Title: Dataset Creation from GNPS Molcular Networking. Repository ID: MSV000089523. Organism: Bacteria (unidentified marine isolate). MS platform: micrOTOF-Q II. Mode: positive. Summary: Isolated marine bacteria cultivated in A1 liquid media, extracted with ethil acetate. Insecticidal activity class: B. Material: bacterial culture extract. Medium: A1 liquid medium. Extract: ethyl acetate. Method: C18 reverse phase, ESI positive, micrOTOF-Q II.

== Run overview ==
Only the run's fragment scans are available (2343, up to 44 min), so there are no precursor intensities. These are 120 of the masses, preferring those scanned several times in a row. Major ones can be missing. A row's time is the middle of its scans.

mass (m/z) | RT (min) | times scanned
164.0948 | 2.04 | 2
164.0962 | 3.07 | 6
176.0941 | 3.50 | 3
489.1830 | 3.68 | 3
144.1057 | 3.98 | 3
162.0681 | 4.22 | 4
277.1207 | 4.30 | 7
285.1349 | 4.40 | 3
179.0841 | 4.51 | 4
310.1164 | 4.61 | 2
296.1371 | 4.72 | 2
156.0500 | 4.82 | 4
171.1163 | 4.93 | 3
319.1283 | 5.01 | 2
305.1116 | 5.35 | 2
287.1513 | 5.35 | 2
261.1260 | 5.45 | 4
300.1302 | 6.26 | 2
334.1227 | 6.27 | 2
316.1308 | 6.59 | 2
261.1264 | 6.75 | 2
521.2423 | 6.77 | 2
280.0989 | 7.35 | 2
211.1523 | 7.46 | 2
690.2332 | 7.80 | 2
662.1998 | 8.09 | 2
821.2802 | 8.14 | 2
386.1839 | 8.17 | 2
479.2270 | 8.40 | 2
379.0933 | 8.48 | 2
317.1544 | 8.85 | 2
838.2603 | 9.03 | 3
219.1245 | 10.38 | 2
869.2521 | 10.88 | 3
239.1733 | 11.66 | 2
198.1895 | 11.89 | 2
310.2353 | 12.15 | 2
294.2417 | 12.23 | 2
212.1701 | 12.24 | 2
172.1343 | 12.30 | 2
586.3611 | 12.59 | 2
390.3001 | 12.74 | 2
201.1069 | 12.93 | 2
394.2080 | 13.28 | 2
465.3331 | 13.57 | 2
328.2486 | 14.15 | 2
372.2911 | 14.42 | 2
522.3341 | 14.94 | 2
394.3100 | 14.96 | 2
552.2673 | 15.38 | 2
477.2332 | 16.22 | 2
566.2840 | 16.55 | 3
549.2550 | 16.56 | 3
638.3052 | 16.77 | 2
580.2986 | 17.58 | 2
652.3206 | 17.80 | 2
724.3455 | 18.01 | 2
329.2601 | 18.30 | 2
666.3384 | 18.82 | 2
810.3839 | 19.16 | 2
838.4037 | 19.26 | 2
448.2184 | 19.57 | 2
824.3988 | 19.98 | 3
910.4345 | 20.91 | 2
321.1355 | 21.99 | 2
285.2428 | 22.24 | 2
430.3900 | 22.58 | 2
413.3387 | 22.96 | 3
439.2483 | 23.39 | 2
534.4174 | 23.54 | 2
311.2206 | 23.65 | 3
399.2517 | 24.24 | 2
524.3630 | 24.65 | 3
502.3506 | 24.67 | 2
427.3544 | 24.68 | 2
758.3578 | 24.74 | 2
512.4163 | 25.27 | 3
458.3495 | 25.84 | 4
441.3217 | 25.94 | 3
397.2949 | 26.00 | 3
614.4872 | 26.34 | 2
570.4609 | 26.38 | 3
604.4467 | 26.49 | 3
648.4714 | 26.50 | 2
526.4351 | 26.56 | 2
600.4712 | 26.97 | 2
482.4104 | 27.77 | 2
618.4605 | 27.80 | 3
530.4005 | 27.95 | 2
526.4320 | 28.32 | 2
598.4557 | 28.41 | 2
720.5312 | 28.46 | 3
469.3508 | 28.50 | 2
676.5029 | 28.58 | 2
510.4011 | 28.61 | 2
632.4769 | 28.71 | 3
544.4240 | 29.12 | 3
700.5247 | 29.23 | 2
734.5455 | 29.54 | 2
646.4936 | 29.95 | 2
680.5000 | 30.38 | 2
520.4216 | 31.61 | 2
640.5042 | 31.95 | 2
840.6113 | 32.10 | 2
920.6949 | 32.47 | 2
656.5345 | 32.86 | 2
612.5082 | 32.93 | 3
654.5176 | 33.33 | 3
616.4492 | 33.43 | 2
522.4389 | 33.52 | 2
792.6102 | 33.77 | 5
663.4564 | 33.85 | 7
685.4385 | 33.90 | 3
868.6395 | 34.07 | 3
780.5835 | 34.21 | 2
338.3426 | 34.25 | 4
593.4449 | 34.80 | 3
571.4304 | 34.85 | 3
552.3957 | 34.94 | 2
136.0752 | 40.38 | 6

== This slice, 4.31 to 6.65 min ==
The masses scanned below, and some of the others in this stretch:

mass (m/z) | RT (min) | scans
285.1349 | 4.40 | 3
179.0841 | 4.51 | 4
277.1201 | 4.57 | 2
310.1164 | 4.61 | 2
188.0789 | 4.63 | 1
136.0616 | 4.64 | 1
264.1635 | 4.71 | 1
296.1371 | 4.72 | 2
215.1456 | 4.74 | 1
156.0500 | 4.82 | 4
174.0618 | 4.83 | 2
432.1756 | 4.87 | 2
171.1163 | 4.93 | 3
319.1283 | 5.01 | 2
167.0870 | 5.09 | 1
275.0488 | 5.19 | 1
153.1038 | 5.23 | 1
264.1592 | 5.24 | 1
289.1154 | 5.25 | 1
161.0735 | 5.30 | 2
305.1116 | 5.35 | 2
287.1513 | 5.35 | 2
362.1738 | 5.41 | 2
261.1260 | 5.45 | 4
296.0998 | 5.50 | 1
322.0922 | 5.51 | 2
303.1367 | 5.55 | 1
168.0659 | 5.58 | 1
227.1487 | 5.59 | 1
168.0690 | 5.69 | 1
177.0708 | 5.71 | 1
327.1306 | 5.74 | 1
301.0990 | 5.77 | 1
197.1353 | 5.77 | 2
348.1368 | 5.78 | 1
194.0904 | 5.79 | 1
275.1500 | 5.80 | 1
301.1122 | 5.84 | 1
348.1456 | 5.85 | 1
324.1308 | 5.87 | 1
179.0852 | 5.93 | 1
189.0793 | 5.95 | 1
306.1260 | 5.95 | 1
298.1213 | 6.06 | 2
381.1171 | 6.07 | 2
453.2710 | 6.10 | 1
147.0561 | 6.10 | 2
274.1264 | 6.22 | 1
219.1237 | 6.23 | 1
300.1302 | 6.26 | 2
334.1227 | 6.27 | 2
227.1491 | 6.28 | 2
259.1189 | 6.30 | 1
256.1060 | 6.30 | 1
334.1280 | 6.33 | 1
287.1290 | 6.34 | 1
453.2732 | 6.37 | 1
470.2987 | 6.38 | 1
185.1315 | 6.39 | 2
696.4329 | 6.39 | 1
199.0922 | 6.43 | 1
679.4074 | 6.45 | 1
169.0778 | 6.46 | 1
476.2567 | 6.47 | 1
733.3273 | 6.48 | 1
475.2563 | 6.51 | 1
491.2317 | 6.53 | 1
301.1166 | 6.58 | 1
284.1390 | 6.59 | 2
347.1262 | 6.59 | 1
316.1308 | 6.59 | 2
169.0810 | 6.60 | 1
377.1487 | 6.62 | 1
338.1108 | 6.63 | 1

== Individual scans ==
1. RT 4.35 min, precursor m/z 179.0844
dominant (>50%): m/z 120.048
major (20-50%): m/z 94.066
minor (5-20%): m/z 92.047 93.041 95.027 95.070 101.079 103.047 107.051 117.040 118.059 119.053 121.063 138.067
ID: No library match. Candidate ion formulas, none certain: C6H15N2O2S+, score 0.14.

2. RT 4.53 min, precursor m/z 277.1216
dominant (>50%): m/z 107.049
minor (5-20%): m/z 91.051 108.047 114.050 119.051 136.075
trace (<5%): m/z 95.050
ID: Tentative composition C14H17N2O4+.
Peak formulas, by exact mass:
91.051 C2H7N2O2+
95.050 C6H7O+
107.049 C7H7O+
136.075 C8H10NO+

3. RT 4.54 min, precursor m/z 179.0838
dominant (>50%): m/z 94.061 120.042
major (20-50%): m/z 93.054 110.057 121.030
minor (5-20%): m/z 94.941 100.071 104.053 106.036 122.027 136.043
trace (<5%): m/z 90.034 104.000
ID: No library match. Formula: undetermined. Neutral losses: C2H5NO2 to 104.053.

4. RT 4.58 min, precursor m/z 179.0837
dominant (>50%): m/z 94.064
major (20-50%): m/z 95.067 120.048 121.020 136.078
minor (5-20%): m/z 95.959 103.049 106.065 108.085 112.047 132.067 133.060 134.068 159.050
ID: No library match. Formula: undetermined. Neutral losses: HNCO to 136.078.

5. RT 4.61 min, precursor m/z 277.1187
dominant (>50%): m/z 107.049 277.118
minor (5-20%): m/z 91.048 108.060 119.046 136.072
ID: Tentatively cyclo(3-Hydroxy-Pro-Tyr), O=C1NC(Cc2ccc(O)cc2)C(=O)N2CC(O)CC12 or a related isomer (C14H16N2O4, [M+H]+).
Peak formulas, by exact mass:
91.048 C2H7N2O2+
107.049 C7H7O+
119.046 C3H7N2O3+
Candidates for C14H16N2O4 [M+H]+, with the chance of each:
0.43 cyclo(3-Hydroxy-Pro-Tyr), O=C1NC(Cc2ccc(O)cc2)C(=O)N2CC(O)CC12
0.57 none of these

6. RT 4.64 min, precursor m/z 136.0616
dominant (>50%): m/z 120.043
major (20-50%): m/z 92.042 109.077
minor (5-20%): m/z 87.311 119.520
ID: Tentative composition C5H6N5+.

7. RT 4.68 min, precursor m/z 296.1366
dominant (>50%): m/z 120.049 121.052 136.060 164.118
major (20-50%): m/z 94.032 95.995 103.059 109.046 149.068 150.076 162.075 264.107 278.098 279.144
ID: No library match. Formula: undetermined. Neutral losses: CH4O to 264.107, C6H10O4 to 150.076.

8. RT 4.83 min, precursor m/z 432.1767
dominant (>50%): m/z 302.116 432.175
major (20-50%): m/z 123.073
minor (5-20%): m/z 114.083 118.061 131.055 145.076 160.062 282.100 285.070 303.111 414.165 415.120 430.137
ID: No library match. Formula: undetermined. Neutral losses: H2O to 414.165.

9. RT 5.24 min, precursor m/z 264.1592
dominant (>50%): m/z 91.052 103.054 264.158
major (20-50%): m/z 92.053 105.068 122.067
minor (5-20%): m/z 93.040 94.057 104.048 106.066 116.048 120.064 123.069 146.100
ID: Tentative composition C15H22NO3+.
Peak formulas, by exact mass:
103.054 C8H7+
104.048 C7H6N+
105.068 C8H9+
106.066 C7H8N+
116.048 C8H6N+
120.064 C4H10NO3+
264.158 C15H22NO3+ (precursor)

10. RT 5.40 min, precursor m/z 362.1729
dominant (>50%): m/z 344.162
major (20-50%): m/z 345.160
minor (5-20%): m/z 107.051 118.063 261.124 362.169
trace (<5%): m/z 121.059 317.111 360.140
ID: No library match. Candidate ion formulas, none certain: C15H28N3O5S+, score 0.15. Neutral losses: H2O to 344.162.

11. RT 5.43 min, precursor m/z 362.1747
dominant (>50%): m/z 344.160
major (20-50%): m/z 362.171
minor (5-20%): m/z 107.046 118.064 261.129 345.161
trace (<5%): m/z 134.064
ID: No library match. Candidate ion formulas, none certain: C15H28N3O5S+, score 0.29. Neutral losses: H2O to 344.160.

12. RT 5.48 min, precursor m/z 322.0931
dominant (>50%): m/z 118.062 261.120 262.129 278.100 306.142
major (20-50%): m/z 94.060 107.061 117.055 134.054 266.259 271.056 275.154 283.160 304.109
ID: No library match. Formula: undetermined. Neutral losses: CO2 to 278.100.

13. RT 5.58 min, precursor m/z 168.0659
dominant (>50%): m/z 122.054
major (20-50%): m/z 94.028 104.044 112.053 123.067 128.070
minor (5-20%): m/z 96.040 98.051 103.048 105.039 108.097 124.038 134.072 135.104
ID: Likely formula C8H9NO3 ([M+H]+, ion C8H10NO3+). Much of the strong signal is not assigned to this ion.

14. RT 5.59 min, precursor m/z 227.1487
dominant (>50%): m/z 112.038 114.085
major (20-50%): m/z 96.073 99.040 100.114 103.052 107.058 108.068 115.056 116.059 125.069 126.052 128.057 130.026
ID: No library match. Formula: undetermined.

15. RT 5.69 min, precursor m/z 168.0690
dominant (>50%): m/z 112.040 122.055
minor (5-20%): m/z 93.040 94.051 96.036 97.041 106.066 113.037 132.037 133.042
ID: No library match. Formula: undetermined.

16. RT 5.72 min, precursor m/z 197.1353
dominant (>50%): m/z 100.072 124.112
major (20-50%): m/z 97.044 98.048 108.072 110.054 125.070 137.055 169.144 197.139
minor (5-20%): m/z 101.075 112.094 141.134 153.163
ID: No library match. Formula: undetermined.

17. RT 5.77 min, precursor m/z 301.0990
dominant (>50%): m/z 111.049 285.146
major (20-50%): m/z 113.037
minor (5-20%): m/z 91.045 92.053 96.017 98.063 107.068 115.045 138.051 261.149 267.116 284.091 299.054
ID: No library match. Formula: undetermined. Small ions: 107.068 C4H11O3+, 96.017 C3H2N3O+.

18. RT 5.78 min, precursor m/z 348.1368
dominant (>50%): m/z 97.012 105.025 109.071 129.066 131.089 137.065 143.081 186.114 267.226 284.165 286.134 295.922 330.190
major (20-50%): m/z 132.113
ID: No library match. Formula: undetermined. Small ions: 132.113 C5H14N3O+.

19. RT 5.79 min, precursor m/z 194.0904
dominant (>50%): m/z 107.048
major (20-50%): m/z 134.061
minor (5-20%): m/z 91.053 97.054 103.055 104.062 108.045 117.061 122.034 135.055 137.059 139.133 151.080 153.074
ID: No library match. Candidate ion formulas, none certain: C9H12N3O2+, score 0.08.

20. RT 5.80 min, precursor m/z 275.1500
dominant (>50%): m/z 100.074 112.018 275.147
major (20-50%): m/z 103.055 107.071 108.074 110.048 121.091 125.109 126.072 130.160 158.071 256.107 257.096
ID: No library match. Formula: undetermined. Small ions: 130.160 C8H20N+.

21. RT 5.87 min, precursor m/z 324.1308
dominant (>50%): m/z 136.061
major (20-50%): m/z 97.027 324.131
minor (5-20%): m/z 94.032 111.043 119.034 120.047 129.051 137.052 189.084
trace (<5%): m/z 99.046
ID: Likely formula C13H17N5O5 ([M+H]+, ion C13H18N5O5+).
Peak formulas, by exact mass:
97.027 C5H5O2+
111.043 C6H7O2+
324.131 C13H18N5O5+ (precursor)
Candidates for C13H17N5O5 [M+H]+, with the chance of each:
0.14 propionyl adenylate, CCC(=O)OCC1OC(n2cnc3c(N)ncnc32)C(O)C1O
0.09 CCC(=O)OC1C(O)C(CO)OC1n1cnc2c(N)ncnc21
0.08 CCOC1OC2C(CO)OC(n3cnc4c(N)ncnc43)C2O1
0.07 COC1(C)OC2C(CO)OC(n3cnc4c(N)ncnc43)C2O1
0.06 CCC(=O)OC1C(CO)OC(n2cnc3c(N)ncnc32)C1O
0.56 none of these

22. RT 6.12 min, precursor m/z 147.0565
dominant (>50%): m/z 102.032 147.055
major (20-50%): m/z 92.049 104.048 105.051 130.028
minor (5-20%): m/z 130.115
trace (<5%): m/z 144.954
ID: Likely formula C8H6N2O ([M+H]+, ion C8H7N2O+).
Peak formulas, by exact mass:
92.049 C6H6N+ (loss of C2HNO)
102.032 C7H4N+ (loss of CH3NO)
104.048 C7H6N+ (loss of HNCO)
147.055 C8H7N2O+ (precursor)
Candidates for C8H6N2O [M+H]+, with the chance of each:
0.44 2H-phthalazin-1-one, O=c1[nH]ncc2ccccc12
0.56 none of these

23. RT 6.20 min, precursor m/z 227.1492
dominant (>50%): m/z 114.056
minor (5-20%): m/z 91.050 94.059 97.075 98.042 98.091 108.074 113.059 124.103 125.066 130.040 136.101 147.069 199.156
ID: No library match. Formula: undetermined. Small ions: 114.056 C5H8NO2+.

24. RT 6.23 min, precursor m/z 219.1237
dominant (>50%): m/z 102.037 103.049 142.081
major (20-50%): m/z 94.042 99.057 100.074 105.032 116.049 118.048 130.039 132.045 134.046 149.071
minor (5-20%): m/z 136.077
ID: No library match. Formula: undetermined. Small ions: 99.057 C4H7N2O+.

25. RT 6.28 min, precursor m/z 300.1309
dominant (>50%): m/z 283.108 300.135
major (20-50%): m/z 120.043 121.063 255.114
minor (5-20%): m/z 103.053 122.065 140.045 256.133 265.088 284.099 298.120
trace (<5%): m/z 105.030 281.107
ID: Likely formula C16H17N3O3 ([M+H]+, ion C16H18N3O3+). This scan alone may not settle the call.
Peak formulas, by exact mass:
103.053 C8H7+
105.030 C2H5N2O3+
120.043 C7H6NO+
121.063 C8H9O+
140.045 C5H6N3O2+
255.114 C15H15N2O2+ (loss of CH3NO)
283.108 C16H15N2O3+ (loss of NH3)
284.099 C15H14N3O3+ (loss of CH4)
300.135 C16H18N3O3+ (precursor)

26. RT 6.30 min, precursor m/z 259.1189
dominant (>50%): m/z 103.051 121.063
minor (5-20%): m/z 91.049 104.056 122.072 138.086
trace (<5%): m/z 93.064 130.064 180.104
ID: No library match. Candidate ion formulas, none certain: C13H15N4O2+, score 0.52. If right, neutral C13H14N4O2, [M+H]+. If C13H15N4O2+: fragment formulas: 130.064 C9H8N+, 122.072 C6H8N3+, 121.063 C8H9O+, 103.051 C3H7N2O2+, 93.064 C2H9N2O2+, 91.049 C2H7N2O2+.

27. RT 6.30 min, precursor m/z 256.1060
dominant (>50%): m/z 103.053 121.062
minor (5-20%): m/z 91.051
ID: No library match. Candidate ion formulas, none certain: C14H14N3O2+, score 0.13.

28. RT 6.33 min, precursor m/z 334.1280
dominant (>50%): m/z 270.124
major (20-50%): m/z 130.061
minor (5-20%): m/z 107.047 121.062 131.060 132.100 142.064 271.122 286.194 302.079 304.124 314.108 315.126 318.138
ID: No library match. Candidate ion formulas, none certain: C17H21ClN3O2+, score 0.40.

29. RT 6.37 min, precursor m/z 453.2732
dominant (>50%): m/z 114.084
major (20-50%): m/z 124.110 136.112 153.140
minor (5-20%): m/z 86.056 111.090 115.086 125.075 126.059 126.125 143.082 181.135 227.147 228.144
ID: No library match. Formula: undetermined. Small ions: 153.140 C9H17N2+, 136.112 C9H14N+.

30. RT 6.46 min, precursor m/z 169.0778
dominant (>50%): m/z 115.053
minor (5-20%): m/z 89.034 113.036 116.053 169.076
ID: Likely formula C11H8N2 ([M+H]+, ion C11H9N2+). Class: Indoles and derivatives.
Peak formulas, by exact mass:
115.053 C9H7+ (loss of C2H2N2)
169.076 C11H9N2+ (precursor)
Candidates for C11H8N2 [M+H]+, with the chance of each:
0.06 Norharman, c1ccc2c(c1)[nH]c1cnccc12
0.05 Carboline, c1ccc2c(c1)[nH]c1ncccc12
0.89 none of these

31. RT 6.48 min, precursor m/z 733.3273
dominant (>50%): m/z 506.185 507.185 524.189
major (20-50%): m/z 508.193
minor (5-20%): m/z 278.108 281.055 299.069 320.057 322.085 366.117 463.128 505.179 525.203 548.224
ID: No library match. Candidate ion formulas, none certain: C34H53O17+, score 0.25.

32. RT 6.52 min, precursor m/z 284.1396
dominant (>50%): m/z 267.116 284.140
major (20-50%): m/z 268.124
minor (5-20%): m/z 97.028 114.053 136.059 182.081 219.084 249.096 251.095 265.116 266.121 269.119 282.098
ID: The ion is C16H18N3O2+. This scan alone may not settle the call.

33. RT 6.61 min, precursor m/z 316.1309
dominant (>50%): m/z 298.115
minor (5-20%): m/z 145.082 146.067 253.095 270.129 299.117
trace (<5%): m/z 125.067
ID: Likely formula C16H17N3O4 ([M+H]+, ion C16H18N3O4+). This scan alone may not settle the call.
Peak formulas, by exact mass:
253.095 C15H13N2O2+ (loss of CH5NO2)
298.115 C16H16N3O3+ (loss of H2O)
Candidates for C16H17N3O4 [M+H]+, with the chance of each:
0.15 Asperochramide D, O=C1NC(CC2(O)C(=O)Nc3ccccc32)C(=O)N2CCCC12
0.03 O=C1C2CCCN2C(=O)C2(O)CC3(O)c4ccccc4NC3N12 (in silico)
0.82 none of these

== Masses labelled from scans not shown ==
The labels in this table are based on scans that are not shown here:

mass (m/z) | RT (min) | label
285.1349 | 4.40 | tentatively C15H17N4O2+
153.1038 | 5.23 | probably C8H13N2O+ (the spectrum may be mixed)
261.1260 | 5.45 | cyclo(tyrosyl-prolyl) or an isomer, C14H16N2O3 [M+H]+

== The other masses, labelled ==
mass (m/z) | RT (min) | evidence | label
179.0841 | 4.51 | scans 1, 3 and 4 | not assigned
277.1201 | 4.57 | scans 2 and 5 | tentatively cyclo(3-Hydroxy-Pro-Tyr) or an isomer, C14H16N2O4 [M+H]+
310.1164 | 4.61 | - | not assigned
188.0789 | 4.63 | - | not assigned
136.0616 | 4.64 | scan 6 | tentatively C5H6N5+
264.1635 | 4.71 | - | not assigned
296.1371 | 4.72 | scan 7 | not assigned
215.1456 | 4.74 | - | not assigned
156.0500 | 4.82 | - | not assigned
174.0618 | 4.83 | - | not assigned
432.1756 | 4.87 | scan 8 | not assigned
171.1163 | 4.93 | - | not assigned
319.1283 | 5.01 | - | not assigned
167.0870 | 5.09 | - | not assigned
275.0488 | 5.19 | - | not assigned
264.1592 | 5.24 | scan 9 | tentatively C15H22NO3+
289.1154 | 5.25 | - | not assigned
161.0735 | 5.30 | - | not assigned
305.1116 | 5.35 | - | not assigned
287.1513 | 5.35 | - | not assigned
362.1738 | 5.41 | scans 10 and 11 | not assigned
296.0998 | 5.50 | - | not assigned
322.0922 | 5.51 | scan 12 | not assigned
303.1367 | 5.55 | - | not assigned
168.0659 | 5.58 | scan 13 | probably C8H9NO3 [M+H]+ (the spectrum may be mixed)
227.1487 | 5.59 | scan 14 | not assigned
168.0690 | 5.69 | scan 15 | not assigned
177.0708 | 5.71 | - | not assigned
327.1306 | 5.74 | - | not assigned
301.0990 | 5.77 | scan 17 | not assigned
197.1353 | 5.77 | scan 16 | not assigned
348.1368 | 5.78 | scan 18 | not assigned
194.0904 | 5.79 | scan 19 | not assigned
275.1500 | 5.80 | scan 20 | not assigned
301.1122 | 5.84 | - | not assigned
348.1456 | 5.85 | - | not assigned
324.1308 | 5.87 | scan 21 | probably C13H17N5O5 [M+H]+
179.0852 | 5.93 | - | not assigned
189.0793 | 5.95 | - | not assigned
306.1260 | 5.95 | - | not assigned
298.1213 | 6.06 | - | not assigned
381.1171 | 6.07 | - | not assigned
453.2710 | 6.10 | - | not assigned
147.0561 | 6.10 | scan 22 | probably C8H6N2O [M+H]+
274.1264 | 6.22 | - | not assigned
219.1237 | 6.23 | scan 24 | not assigned
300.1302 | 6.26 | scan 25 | probably C16H17N3O3 [M+H]+
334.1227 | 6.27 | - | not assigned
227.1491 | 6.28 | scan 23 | not assigned
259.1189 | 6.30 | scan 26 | not assigned
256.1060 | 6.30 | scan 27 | not assigned
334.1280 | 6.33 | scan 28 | not assigned
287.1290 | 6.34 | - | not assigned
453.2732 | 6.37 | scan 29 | not assigned
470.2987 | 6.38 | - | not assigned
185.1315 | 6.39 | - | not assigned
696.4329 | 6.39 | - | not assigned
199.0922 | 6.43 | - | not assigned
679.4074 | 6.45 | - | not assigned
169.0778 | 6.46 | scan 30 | probably C11H8N2 [M+H]+
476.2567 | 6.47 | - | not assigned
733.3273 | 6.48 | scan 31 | not assigned
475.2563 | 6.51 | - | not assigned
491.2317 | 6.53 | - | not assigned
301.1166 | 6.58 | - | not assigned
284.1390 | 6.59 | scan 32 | probably C16H18N3O2+
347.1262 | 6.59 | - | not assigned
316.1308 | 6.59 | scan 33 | probably C16H17N3O4 [M+H]+
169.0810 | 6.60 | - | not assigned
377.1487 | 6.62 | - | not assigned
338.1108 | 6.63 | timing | probably [M+Na]+ of the molecule that gives 316.1308 (C16H17N3O4)

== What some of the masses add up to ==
- At 6.59 min, 2 masses probably come from one molecule, C16H17N3O4: 316.1308 [M+H]+ and 338.1108 [M+Na]+.